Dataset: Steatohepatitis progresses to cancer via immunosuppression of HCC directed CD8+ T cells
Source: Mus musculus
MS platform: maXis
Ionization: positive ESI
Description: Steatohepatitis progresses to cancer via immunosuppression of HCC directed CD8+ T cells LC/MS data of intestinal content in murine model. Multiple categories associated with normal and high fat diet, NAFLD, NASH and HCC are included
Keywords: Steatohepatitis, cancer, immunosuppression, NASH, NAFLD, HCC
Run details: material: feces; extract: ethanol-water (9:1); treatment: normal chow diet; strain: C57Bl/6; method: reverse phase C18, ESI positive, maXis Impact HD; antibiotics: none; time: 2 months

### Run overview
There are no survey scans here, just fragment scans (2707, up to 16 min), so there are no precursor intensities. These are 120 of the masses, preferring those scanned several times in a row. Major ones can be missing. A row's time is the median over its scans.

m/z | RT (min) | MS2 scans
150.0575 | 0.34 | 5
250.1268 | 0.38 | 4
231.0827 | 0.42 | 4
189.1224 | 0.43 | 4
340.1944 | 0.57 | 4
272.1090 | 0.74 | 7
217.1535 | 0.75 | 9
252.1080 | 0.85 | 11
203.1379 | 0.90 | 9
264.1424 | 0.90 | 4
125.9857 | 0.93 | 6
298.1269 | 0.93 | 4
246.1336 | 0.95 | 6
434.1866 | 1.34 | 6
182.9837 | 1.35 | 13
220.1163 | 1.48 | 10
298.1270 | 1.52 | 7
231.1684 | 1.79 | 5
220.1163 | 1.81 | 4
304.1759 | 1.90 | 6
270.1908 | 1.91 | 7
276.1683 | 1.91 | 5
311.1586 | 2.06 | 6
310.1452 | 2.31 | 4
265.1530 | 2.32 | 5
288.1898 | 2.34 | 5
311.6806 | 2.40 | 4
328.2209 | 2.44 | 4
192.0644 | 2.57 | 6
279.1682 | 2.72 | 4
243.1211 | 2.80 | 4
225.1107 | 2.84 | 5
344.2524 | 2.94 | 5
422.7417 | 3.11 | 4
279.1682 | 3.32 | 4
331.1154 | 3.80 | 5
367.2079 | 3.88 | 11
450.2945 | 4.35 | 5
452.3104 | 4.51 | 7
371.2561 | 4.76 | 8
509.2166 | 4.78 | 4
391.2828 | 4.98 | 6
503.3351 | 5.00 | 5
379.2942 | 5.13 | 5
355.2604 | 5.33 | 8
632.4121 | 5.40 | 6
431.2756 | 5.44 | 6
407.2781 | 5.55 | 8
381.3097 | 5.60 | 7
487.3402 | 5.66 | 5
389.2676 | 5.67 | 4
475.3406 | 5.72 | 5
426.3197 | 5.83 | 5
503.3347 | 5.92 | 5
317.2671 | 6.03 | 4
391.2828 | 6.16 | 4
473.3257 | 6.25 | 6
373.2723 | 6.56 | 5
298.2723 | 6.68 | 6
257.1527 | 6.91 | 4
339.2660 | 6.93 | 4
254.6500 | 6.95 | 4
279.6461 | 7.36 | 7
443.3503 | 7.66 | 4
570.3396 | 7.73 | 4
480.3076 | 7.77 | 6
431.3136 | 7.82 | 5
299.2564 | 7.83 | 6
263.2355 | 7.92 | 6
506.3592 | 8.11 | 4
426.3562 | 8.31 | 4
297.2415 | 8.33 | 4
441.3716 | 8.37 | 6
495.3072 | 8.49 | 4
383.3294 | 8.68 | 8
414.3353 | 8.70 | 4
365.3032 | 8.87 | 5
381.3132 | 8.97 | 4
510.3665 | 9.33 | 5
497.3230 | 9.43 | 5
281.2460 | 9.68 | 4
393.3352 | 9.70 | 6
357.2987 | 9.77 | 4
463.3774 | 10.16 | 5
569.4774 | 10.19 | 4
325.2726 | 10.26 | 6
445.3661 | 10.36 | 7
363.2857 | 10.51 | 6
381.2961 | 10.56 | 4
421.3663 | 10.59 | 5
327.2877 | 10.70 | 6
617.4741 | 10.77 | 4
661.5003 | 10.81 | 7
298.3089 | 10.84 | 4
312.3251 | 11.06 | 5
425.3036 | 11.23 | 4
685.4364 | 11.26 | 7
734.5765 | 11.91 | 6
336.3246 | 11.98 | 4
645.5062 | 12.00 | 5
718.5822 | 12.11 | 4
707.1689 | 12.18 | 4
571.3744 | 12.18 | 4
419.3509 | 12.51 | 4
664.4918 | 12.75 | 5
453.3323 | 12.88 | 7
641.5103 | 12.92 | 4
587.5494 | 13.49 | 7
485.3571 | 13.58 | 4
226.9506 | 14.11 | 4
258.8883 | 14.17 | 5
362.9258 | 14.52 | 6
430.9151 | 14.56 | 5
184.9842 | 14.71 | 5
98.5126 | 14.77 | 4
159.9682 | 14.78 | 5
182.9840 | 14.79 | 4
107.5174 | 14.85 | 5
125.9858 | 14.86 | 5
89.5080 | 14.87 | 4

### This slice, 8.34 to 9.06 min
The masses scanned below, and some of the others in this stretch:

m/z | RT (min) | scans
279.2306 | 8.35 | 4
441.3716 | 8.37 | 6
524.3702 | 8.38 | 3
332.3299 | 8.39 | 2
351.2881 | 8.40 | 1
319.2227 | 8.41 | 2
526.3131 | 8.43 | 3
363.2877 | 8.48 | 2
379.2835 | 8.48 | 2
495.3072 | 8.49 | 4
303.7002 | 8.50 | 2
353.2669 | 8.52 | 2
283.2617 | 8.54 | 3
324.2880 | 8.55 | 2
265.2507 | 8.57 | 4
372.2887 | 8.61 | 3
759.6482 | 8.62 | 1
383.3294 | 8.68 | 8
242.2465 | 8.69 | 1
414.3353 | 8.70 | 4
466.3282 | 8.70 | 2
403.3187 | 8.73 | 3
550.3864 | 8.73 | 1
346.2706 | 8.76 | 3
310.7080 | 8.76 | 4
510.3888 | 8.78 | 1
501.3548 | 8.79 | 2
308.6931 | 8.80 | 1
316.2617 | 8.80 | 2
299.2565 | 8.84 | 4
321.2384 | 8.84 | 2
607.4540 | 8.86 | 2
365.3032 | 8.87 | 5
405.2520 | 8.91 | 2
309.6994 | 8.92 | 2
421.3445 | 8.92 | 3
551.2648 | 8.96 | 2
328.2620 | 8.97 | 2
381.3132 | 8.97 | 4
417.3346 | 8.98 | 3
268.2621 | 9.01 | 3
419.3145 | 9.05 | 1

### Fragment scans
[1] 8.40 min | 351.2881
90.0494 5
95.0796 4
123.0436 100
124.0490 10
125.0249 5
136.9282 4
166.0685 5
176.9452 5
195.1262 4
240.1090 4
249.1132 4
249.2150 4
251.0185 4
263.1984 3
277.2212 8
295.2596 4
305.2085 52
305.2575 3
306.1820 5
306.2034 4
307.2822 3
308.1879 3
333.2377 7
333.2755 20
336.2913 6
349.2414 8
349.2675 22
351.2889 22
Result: Ion formula probably C22H39O3+.
Fragment ions: 123.0436: C7H7O2+; 295.2596: C19H35O2+; 333.2755: C22H37O2+; 351.2889: precursor

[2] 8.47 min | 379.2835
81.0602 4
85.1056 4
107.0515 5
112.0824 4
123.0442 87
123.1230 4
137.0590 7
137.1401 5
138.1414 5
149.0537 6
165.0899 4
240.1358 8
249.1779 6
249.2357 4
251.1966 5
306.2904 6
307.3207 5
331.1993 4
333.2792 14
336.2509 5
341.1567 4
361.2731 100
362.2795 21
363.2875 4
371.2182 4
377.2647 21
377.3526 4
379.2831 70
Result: Composition C23H39O4+; not identified further.
Fragment ions: 123.0442: C7H7O2+; 137.0590: C8H9O2+; 165.0899: C10H13O2+; 333.2792: C22H37O2+; 361.2731: C23H37O3+; 379.2831: precursor

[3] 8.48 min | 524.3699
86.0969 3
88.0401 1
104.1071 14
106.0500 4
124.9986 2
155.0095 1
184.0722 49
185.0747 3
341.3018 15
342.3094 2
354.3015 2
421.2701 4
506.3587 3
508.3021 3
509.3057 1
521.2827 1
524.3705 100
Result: LPC 18:0, C26H54NO7P, [M+H]+; lysophosphatidylcholine by its class-specific fragments. The spectrum gives chain length, not branching or attachment site.
Fragment ions: 86.0969: C5H12N+; 104.1071: C5H14NO+; 106.0500: C3H8NO3+; 124.9986: C2H6O4P+; 184.0722: C5H15NO4P+; 341.3018: C21H41O3+; 421.2701: C21H42O6P+; 506.3587: C26H53NO6P+; 524.3705: precursor

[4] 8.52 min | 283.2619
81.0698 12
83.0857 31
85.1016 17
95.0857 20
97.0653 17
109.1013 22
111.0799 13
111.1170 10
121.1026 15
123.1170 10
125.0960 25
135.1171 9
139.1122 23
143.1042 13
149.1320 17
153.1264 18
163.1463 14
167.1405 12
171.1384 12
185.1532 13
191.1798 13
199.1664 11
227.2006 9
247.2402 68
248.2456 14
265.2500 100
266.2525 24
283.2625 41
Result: Composition C18H35O2+; not identified further. Possibly formed in the source.
Fragment ions: 81.0698: C6H9+; 83.0857: C6H11+; 85.1016: C6H13+; 95.0857: C7H11+; 97.0653: C6H9O+; 109.1013: C8H13+; 111.0799: C7H11O+; 111.1170: C8H15+; 123.1170: C9H15+; 125.0960: C8H13O+; 135.1171: C10H15+; 139.1122: C9H15O+; 149.1320: C11H17+; 153.1264: C10H17O+; 171.1384: C10H19O2+; 185.1532: C11H21O2+; 227.2006: C14H27O2+; 247.2402: C18H31+; 265.2500: C18H33O+; 283.2625: precursor

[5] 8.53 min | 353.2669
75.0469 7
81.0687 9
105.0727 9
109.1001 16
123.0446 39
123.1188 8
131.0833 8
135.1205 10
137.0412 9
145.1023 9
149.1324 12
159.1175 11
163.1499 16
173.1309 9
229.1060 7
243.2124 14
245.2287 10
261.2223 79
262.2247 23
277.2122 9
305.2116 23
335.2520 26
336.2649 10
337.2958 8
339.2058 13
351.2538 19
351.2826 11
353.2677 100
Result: Composition C21H37O4+; not identified further.
Fragment ions: 81.0687: C6H9+; 109.1001: C8H13+; 123.0446: C7H7O2+; 149.1324: C11H17+; 159.1175: C12H15+; 173.1309: C13H17+; 261.2223: C18H29O+; 305.2116: C19H29O3+; 353.2677: precursor

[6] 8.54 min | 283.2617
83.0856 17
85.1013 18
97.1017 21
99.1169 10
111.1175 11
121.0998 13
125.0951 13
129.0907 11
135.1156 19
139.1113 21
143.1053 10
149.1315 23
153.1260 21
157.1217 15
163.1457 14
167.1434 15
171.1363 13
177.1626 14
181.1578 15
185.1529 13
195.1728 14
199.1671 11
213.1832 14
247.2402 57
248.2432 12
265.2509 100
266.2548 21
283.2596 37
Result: Composition C18H35O2+; not identified further.
Fragment ions: 83.0856: C6H11+; 85.1013: C6H13+; 97.1017: C7H13+; 99.1169: C7H15+; 111.1175: C8H15+; 121.0998: C9H13+; 125.0951: C8H13O+; 129.0907: C7H13O2+; 135.1156: C10H15+; 139.1113: C9H15O+; 143.1053: C8H15O2+; 149.1315: C11H17+; 153.1260: C10H17O+; 157.1217: C9H17O2+; 167.1434: C11H19O+; 171.1363: C10H19O2+; 181.1578: C12H21O+; 185.1529: C11H21O2+; 195.1728: C13H23O+; 199.1671: C12H23O2+; 213.1832: C13H25O2+; 247.2402: C18H31+; 265.2509: C18H33O+; 283.2596: precursor

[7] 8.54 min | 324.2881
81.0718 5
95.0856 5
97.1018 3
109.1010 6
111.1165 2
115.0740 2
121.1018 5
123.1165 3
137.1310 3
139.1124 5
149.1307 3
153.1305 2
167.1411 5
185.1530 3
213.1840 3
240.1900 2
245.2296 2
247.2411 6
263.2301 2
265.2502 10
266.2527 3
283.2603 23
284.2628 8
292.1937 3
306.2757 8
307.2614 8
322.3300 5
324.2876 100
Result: Composition C20H38NO2+; not identified further.
Fragment ions: 95.0856: C7H11+; 97.1018: C7H13+; 109.1010: C8H13+; 111.1165: C8H15+; 115.0740: C6H11O2+; 121.1018: C9H13+; 123.1165: C9H15+; 137.1310: C10H17+; 139.1124: C9H15O+; 149.1307: C11H17+; 167.1411: C11H19O+; 185.1530: C11H21O2+; 213.1840: C13H25O2+; 247.2411: C18H31+; 265.2502: C18H33O+; 283.2603: C18H35O2+; 306.2757: C20H36NO+; 307.2614: C20H35O2+; 324.2876: precursor

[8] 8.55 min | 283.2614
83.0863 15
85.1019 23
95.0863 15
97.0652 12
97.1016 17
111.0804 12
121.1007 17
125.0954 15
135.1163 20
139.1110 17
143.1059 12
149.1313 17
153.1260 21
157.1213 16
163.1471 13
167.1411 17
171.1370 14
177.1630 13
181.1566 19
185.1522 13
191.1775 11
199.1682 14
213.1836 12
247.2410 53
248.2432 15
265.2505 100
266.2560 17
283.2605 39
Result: Composition C18H35O2+; not identified further.
Fragment ions: 83.0863: C6H11+; 85.1019: C6H13+; 95.0863: C7H11+; 97.0652: C6H9O+; 97.1016: C7H13+; 111.0804: C7H11O+; 121.1007: C9H13+; 125.0954: C8H13O+; 135.1163: C10H15+; 139.1110: C9H15O+; 143.1059: C8H15O2+; 149.1313: C11H17+; 153.1260: C10H17O+; 157.1213: C9H17O2+; 167.1411: C11H19O+; 171.1370: C10H19O2+; 181.1566: C12H21O+; 185.1522: C11H21O2+; 199.1682: C12H23O2+; 213.1836: C13H25O2+; 247.2410: C18H31+; 265.2505: C18H33O+; 283.2605: precursor

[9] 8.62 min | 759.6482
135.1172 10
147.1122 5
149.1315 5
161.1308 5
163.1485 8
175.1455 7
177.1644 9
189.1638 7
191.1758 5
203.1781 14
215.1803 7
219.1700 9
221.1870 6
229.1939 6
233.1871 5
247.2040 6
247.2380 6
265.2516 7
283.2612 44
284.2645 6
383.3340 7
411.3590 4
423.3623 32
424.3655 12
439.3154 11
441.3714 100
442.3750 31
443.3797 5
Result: Ion formula probably C48H87O6+.
Fragment ions: 135.1172: C10H15+; 149.1315: C11H17+; 161.1308: C12H17+; 163.1485: C12H19+; 177.1644: C13H21+; 189.1638: C14H21+; 203.1781: C15H23+; 215.1803: C16H23+; 229.1939: C17H25+; 233.1871: C16H25O+; 247.2040: C17H27O+; 265.2516: C18H33O+; 283.2612: C18H35O2+; 411.3590: C29H47O+; 441.3714: C30H49O2+

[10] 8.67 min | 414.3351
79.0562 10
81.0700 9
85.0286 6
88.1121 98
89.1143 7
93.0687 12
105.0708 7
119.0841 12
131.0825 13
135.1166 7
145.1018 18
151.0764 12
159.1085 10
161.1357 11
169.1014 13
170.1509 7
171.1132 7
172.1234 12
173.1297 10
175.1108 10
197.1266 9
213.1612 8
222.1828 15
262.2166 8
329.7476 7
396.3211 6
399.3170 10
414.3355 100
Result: Composition C27H44NO2+; not identified further.
Fragment ions: 81.0700: C6H9+; 85.0286: C4H5O2+; 88.1121: C5H14N+; 93.0687: C7H9+; 105.0708: C8H9+; 119.0841: C9H11+; 135.1166: C10H15+; 145.1018: C11H13+; 169.1014: C13H13+; 175.1108: C12H15O+; 213.1612: C16H21+; 222.1828: C14H24NO+; 262.2166: C17H28NO+; 396.3211: C27H42NO+; 414.3355: precursor
Possible structures for C27H43NO2 [M+H]+ (probability): Rubijervine, CC1CCC2C(C)C3C(CC4C5CC=C6CC(O)CCC6(C)C5CC(O)C43C)N2C1, p=24%; Solasodine, CC1CCC2(NC1)OC1CC3C4CC=C5CC(O)CCC5(C)C4CCC3(C)C1C2C, p=10%; CC1CCC2(NC1)OC1CC3C4CC=C5CC(O)CCC5(C)C4CCC3C1(C)C2C, p=6%; none of these, p=60%

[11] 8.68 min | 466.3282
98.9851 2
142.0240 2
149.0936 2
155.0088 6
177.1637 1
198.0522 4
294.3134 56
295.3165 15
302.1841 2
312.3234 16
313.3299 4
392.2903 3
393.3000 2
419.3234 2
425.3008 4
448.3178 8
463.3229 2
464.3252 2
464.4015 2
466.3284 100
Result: Likely formula C23H48NO6P ([M+H]+, ion C23H49NO6P+). Likely class: Glycerophospholipids.
Fragment ions: 155.0088: C3H8O5P+; 198.0522: C5H13NO5P+; 294.3134: C20H40N+; 312.3234: C20H42NO+; 392.2903: C20H43NO4P+; 425.3008: C21H46O6P+; 448.3178: C23H47NO5P+; 466.3284: precursor
Possible structures for C23H48NO6P [M+H]+ (probability): CCCCCCCCC=CCCCCCCCCNCCOP(=O)(O)OCC(O)CO (in silico), p=9%; none of these, p=91%

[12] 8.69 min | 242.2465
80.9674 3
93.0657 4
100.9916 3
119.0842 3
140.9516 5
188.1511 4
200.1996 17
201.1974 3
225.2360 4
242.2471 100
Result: Ion formula probably C15H32NO+.

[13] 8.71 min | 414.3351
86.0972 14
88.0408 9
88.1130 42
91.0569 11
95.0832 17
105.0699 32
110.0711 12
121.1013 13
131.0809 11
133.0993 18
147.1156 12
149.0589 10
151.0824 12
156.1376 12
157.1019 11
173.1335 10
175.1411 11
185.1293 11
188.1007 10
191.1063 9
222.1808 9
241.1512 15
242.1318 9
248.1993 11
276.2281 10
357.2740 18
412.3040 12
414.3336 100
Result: Ion formula probably C27H44NO2+.
Fragment ions: 86.0972: C5H12N+; 88.1130: C5H14N+; 105.0699: C8H9+; 121.1013: C9H13+; 133.0993: C10H13+; 147.1156: C11H15+; 149.0589: C9H9O2+; 156.1376: C9H18NO+; 157.1019: C12H13+; 191.1063: C12H15O2+; 248.1993: C16H26NO+; 414.3336: precursor

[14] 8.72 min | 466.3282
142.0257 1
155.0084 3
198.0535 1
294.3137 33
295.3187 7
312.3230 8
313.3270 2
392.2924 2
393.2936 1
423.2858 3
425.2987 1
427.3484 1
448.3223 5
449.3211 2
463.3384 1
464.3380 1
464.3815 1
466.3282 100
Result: Likely formula C23H48NO6P ([M+H]+, ion C23H49NO6P+).
Fragment ions: 155.0084: C3H8O5P+; 294.3137: C20H40N+; 312.3230: C20H42NO+; 392.2924: C20H43NO4P+; 423.2858: C21H44O6P+; 425.2987: C21H46O6P+; 466.3282: precursor
Possible structures for C23H48NO6P [M+H]+ (probability): CCCCCCCCC=CCCCCCCCCNCCOP(=O)(O)OCC(O)CO (in silico), p=9%; none of these, p=91%

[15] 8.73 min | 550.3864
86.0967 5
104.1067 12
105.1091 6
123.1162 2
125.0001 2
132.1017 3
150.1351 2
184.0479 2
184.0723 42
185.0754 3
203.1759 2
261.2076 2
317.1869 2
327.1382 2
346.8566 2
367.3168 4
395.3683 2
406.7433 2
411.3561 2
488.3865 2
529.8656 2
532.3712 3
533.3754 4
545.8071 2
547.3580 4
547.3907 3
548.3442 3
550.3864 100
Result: lysophosphatidylcholine; LPC 20:1; C28H56NO7P; [M+H]+. The chain is known only by its carbons and double bonds.
Fragment ions: 86.0967: C5H12N+; 104.1067: C5H14NO+; 123.1162: C9H15+; 125.0001: C2H6O4P+; 132.1017: C6H14NO2+; 184.0723: C5H15NO4P+; 367.3168: C23H43O3+; 488.3865: C27H55NO4P+; 532.3712: C28H55NO6P+; 550.3864: precursor

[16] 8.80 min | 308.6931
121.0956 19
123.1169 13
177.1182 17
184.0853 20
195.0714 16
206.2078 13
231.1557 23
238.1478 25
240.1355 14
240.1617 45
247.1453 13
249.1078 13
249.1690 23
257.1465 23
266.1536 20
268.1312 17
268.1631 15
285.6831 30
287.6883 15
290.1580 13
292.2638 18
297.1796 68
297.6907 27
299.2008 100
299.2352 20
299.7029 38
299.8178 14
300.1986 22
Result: No confident formula. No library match.

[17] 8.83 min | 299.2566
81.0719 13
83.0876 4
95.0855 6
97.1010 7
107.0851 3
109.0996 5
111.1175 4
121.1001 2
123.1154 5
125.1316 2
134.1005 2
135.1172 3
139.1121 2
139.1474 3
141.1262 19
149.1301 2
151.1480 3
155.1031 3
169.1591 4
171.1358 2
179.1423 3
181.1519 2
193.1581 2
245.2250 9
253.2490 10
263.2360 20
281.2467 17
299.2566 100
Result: Composition C18H35O3+; not identified further.
Fragment ions: 95.0855: C7H11+; 97.1010: C7H13+; 107.0851: C8H11+; 109.0996: C8H13+; 111.1175: C8H15+; 121.1001: C9H13+; 123.1154: C9H15+; 125.1316: C9H17+; 135.1172: C10H15+; 139.1121: C9H15O+; 139.1474: C10H19+; 141.1262: C9H17O+; 151.1480: C11H19+; 169.1591: C11H21O+; 171.1358: C10H19O2+; 245.2250: C18H29+; 263.2360: C18H31O+; 281.2467: C18H33O2+; 299.2566: precursor

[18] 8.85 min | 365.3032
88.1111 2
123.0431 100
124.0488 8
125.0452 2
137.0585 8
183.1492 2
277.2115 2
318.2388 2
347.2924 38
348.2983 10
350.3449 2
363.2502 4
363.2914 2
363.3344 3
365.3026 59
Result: Likely formula C23H40O3 ([M+H]+, ion C23H41O3+).
Fragment ions: 123.0431: C7H7O2+; 137.0585: C8H9O2+; 347.2924: C23H39O2+; 365.3026: precursor
Possible structures for C23H40O3 [M+H]+ (probability): 5-[(2R)-2-hydroxyheptadecyl]benzene-1,3-diol, CCCCCCCCCCCCCCCC(O)Cc1cc(O)cc(O)c1, p=4%; Hansfordiol A, CC(O)CCCCCCCCCCCCCCCc1cc(O)cc(O)c1, p=3%; Hansfordiol C, CCC(O)CCCCCCCCCCCCCCc1cc(O)cc(O)c1, p=3%; none of these, p=90%

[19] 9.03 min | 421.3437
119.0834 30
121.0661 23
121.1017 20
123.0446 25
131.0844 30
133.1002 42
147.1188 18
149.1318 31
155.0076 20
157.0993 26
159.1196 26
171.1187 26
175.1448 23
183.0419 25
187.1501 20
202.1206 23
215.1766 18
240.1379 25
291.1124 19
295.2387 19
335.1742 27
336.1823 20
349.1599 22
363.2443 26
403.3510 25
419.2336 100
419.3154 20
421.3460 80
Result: Composition C30H45O+; not identified further. A better scan would help confirm this. Some main peaks are unassigned, so the spectrum may be mixed.

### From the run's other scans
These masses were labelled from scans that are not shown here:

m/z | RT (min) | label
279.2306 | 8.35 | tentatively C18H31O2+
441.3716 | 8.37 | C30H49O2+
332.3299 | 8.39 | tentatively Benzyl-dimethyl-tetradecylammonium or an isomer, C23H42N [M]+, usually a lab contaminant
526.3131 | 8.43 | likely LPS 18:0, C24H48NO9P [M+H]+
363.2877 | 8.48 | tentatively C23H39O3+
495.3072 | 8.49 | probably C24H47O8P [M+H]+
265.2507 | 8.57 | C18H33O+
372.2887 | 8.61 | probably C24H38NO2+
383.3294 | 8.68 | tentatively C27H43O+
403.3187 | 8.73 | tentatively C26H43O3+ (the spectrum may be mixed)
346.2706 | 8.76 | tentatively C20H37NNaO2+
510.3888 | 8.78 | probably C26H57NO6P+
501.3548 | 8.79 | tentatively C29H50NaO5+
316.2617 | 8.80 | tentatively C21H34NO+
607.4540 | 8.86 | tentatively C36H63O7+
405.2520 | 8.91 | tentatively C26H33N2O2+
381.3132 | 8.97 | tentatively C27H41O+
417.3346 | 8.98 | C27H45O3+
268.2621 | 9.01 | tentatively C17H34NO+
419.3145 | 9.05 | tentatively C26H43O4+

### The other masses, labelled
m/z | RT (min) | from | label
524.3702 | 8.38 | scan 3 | LPC 18:0, C26H54NO7P [M+H]+
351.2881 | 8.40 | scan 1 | tentatively C22H39O3+
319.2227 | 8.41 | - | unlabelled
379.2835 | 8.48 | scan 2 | C23H39O4+
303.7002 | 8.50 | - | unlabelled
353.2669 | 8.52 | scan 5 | C21H37O4+
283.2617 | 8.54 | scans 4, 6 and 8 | C18H35O2+
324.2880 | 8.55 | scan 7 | C20H38NO2+
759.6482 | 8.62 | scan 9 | tentatively C48H87O6+
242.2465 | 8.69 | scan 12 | tentatively C15H32NO+
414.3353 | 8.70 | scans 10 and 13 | C27H44NO2+
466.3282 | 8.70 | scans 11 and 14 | probably C23H48NO6P [M+H]+
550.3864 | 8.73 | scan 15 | LPC 20:1, C28H56NO7P [M+H]+
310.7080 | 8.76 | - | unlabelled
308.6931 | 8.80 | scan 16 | unlabelled
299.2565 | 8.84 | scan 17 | C18H35O3+
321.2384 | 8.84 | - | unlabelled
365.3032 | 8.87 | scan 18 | probably C23H40O3 [M+H]+
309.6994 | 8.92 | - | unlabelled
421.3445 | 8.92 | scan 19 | probably C30H45O+ (the spectrum may be mixed)
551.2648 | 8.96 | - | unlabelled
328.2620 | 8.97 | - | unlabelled